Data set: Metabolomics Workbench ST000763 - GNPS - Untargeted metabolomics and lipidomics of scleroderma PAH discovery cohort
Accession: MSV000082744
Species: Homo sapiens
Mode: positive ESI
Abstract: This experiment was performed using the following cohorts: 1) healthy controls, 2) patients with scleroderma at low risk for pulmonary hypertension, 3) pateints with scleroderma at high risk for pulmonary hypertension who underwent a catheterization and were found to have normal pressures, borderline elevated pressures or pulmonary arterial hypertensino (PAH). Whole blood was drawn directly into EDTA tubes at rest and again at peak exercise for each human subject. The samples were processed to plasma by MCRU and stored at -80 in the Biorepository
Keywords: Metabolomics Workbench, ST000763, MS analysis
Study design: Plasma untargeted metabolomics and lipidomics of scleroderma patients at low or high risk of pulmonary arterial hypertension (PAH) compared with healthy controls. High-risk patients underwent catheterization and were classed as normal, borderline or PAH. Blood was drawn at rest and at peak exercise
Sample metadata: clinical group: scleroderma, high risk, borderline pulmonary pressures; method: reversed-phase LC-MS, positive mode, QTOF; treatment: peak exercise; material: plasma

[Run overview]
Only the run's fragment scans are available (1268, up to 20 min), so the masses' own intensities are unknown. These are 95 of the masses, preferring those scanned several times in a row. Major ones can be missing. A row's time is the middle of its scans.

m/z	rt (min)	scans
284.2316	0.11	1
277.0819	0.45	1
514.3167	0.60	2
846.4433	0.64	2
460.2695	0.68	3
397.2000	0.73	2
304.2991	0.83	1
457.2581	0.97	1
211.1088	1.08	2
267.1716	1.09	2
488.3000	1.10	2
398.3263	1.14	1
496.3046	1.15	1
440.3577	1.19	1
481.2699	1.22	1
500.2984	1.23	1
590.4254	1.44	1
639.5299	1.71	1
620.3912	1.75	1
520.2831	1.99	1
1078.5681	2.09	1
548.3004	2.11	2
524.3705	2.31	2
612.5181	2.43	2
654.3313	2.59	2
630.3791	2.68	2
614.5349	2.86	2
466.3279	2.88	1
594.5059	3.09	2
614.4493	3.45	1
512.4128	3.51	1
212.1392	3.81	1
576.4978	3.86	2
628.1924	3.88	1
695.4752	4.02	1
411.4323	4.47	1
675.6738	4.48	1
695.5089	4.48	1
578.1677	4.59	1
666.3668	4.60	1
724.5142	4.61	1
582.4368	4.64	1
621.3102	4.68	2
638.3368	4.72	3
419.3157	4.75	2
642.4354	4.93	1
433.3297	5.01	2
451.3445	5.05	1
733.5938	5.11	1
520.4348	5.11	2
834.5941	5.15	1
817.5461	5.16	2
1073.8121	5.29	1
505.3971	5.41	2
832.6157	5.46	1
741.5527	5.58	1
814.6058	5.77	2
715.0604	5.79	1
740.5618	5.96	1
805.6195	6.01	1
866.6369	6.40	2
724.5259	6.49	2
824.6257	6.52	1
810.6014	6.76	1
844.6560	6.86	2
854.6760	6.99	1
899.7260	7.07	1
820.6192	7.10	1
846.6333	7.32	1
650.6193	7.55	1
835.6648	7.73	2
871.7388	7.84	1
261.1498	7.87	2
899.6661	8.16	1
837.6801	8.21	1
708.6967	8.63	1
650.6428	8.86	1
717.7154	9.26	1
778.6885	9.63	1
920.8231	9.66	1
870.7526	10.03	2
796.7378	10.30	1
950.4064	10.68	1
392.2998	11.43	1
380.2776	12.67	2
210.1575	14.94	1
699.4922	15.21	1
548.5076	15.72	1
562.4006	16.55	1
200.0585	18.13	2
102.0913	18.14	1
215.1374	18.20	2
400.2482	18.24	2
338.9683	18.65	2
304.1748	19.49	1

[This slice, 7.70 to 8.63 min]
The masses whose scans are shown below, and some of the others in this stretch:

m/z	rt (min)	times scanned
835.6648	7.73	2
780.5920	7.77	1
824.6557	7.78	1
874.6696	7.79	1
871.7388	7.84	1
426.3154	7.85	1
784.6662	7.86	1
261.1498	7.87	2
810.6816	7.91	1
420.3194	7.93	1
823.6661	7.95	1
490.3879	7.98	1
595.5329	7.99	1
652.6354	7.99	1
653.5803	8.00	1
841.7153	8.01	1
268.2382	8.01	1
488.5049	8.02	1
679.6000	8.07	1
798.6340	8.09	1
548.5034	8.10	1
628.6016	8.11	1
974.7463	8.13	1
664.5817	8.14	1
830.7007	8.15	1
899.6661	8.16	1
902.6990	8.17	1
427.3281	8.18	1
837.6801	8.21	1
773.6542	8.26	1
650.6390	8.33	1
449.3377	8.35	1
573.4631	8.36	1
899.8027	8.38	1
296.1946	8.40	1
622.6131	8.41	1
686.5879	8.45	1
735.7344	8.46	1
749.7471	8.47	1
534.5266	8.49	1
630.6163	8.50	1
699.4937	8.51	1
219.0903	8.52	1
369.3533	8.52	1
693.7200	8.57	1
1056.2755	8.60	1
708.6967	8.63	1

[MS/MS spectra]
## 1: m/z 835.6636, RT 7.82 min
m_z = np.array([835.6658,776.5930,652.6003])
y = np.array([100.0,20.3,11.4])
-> Lipid SM 42:2;O2 (C47H93N2O6P, [M+Na]+); chains and positions are not fixed.
Fragment ions:
776.5930 = C44H84NNaO6P+ (C3H9N lost)
835.6658 = precursor

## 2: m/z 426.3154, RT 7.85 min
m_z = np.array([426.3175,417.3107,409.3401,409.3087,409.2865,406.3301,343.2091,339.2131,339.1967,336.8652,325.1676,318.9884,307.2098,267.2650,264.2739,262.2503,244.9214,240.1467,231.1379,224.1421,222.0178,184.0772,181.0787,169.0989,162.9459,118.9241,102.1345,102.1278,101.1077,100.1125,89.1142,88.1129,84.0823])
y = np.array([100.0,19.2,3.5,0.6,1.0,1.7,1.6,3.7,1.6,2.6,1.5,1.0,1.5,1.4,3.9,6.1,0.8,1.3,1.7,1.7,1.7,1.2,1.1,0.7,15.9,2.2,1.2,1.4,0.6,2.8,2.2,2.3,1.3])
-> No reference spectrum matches. No formula scored well. By mass alone: 102.1278 C6H16N+, 100.1125 C6H14N+, 88.1129 C5H14N+.

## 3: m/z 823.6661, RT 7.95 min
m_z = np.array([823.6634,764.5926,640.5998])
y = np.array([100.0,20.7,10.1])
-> Lipid SM 41:1;O2 (C46H93N2O6P, [M+Na]+); chains and positions are not fixed.
Fragment ions:
764.5926 = C43H84NNaO6P+ (C3H9N lost)
823.6634 = precursor

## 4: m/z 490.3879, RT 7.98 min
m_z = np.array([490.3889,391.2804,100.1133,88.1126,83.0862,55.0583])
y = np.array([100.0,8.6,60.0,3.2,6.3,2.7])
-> Ion C30H52NO4+, likely [M+H]+ of C30H51NO4; structure open.
Fragment ions:
83.0862 = C6H11+
88.1126 = C5H14N+
100.1133 = C6H14N+
490.3889 = precursor

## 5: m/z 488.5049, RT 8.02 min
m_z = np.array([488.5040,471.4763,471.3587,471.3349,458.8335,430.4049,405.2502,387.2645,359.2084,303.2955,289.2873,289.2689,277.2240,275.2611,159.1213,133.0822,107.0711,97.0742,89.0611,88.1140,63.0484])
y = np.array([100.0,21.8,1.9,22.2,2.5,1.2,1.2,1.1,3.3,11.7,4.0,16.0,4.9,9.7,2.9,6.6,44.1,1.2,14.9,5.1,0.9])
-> Tentative composition C30H66NO3+. This scan alone may not settle the call.

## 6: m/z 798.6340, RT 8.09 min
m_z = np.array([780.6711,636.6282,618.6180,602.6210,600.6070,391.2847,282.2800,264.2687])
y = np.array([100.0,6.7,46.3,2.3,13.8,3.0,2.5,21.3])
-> Tentative composition C44H90NNaO7P+. This ion alone may not settle the call.

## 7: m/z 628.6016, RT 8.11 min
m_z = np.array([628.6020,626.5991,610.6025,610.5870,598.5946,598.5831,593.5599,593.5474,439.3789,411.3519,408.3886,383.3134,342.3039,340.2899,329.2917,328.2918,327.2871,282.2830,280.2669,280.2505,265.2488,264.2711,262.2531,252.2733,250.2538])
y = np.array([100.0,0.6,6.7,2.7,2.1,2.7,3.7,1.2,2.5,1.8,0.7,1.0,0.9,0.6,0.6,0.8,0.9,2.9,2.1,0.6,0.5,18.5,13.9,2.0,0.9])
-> The ion is C42H78NO2+. This scan alone may not settle the call.

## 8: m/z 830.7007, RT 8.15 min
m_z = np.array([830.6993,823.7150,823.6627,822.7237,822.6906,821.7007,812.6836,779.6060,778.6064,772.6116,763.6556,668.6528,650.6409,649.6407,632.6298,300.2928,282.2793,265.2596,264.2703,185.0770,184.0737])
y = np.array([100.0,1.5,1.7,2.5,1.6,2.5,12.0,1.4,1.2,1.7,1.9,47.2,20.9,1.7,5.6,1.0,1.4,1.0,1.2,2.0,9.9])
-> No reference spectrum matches. No formula scored well. Precursor loses C6H10O5 to 668.6528, C6H12O6 to 650.6409.

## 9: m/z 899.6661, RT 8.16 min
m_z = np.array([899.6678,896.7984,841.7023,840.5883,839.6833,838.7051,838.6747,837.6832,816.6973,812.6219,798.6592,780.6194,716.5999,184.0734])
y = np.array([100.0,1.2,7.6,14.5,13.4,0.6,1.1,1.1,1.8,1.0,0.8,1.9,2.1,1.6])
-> Tentative composition C52H94NNaO7P+. What was isolated is the M+1 isotope of that ion.

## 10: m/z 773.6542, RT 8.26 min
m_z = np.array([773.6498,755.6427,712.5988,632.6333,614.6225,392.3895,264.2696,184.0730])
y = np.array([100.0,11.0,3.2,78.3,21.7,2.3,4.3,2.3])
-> Tentatively the lipid PE-Cer 42:1;O2 (C44H89N2O6P, [M+H]+).
Fragment ions:
264.2696 = C18H34N+
614.6225 = C42H80NO+
632.6333 = C42H82NO2+
712.5988 = C42H83NO5P+ (C2H7NO lost)
755.6427 = C44H88N2O5P+ (H2O lost)
773.6498 = precursor

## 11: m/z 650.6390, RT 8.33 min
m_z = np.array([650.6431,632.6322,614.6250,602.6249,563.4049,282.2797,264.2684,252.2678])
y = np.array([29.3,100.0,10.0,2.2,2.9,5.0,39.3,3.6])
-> Tentatively the lipid Cer 42:1;O2 (C42H83NO3, [M+H]+).
Fragment ions:
264.2684 = C18H34N+
282.2797 = C18H36NO+
614.6250 = C42H80NO+ (2 H2O lost)
632.6322 = C42H82NO2+ (H2O lost)
650.6431 = precursor

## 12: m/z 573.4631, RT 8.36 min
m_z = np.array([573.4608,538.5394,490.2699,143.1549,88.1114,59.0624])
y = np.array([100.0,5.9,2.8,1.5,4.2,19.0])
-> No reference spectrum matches. No formula scored well. By mass alone: 143.1549 C8H19N2+, 88.1114 C5H14N+.

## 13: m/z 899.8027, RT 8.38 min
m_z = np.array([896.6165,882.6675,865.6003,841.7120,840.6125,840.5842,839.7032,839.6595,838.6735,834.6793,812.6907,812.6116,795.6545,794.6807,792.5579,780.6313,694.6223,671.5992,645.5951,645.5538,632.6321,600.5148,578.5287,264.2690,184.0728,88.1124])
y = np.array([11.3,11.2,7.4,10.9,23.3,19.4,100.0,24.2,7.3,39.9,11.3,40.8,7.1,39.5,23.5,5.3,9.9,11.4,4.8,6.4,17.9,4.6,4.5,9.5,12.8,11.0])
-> Tentative composition C53H107N2O8+.

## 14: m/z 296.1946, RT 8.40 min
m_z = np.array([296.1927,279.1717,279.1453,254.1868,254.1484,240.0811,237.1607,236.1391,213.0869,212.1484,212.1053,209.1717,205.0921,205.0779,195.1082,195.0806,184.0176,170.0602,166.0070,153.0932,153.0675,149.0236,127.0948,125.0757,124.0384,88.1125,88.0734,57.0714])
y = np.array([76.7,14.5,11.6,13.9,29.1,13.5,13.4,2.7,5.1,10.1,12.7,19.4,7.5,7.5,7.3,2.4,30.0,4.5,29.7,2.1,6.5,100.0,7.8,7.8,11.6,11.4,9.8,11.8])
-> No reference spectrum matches. No formula scored well. Precursor loses C3H6 to 254.1484. By mass alone: 88.1125 C5H14N+.

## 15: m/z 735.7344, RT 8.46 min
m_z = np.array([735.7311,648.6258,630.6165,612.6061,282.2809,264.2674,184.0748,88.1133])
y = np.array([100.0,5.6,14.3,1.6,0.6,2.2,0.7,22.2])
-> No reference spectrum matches. Candidate ion formulas, none certain: C47H95N2O3+ 0.12. By mass alone: 88.1133 C5H14N+.

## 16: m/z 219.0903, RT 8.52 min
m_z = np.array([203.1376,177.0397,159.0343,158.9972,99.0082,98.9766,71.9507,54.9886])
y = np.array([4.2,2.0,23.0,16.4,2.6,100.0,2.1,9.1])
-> Reads as metal adduct ion.

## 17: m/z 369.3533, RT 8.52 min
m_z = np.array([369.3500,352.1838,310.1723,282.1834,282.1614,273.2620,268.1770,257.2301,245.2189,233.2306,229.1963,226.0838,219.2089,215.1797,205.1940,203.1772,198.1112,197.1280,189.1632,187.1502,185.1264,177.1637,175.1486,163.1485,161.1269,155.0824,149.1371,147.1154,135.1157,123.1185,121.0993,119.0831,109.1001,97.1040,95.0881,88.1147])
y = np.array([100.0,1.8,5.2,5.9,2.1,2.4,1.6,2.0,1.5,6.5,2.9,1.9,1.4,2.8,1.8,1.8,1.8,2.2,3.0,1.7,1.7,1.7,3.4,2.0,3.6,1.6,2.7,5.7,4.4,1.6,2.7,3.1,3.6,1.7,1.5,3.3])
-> Tentative composition C27H45+. This scan alone may not settle the call.

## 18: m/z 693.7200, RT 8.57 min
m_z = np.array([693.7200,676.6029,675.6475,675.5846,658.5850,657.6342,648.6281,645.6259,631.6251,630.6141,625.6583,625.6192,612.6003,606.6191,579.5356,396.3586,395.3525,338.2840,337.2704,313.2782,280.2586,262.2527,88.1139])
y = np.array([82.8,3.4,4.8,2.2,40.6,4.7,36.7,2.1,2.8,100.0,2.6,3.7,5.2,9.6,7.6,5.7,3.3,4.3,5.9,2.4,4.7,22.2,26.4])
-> Reads as inorganic or metal-containing ion. This scan alone may not settle the call.

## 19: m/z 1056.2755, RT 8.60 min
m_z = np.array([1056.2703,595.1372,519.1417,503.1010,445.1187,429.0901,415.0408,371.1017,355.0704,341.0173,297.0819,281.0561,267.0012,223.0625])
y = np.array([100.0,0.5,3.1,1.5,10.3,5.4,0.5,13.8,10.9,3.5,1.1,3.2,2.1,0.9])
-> Reads as siloxane background ion.

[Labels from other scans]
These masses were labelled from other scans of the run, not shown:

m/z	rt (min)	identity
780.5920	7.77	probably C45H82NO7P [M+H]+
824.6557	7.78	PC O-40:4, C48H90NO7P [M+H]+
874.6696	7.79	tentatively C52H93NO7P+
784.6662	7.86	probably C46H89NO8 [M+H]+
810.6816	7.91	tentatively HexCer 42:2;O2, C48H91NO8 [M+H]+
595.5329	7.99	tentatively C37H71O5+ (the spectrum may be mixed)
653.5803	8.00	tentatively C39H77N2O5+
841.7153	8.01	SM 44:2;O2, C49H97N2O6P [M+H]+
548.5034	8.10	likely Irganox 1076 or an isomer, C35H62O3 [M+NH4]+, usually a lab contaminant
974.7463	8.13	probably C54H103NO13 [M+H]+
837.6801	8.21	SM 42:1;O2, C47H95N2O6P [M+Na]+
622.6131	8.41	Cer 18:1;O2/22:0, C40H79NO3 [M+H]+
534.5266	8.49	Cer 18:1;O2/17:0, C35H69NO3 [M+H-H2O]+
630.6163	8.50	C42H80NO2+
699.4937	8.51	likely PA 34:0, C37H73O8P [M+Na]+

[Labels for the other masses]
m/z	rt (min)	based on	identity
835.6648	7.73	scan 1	SM 42:2;O2, C47H93N2O6P [M+Na]+
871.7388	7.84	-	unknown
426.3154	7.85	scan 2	unknown
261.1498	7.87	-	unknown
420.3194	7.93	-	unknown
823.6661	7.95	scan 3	SM 41:1;O2, C46H93N2O6P [M+Na]+
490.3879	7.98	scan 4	probably C30H51NO4 [M+H]+
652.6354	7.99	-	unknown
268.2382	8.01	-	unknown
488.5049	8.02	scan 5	tentatively C30H66NO3+
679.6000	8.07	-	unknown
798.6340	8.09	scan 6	tentatively C44H90NNaO7P+
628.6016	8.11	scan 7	probably C42H78NO2+
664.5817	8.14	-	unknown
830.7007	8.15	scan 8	unknown
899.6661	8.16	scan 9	perhaps an isotope peak of C52H94NNaO7P+
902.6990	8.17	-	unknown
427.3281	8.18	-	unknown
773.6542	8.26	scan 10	tentatively PE-Cer 42:1;O2, C44H89N2O6P [M+H]+
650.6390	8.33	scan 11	tentatively Cer 42:1;O2, C42H83NO3 [M+H]+
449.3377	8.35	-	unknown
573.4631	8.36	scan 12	unknown
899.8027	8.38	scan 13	tentatively C53H107N2O8+
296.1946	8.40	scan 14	unknown
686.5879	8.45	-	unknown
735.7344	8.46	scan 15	unknown
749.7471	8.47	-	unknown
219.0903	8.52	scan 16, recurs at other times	probably a metal adduct ion (perhaps background, or a peak's tail)
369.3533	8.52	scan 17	tentatively C27H45+
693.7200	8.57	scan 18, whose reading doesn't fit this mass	unknown
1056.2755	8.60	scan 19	probably a siloxane background ion
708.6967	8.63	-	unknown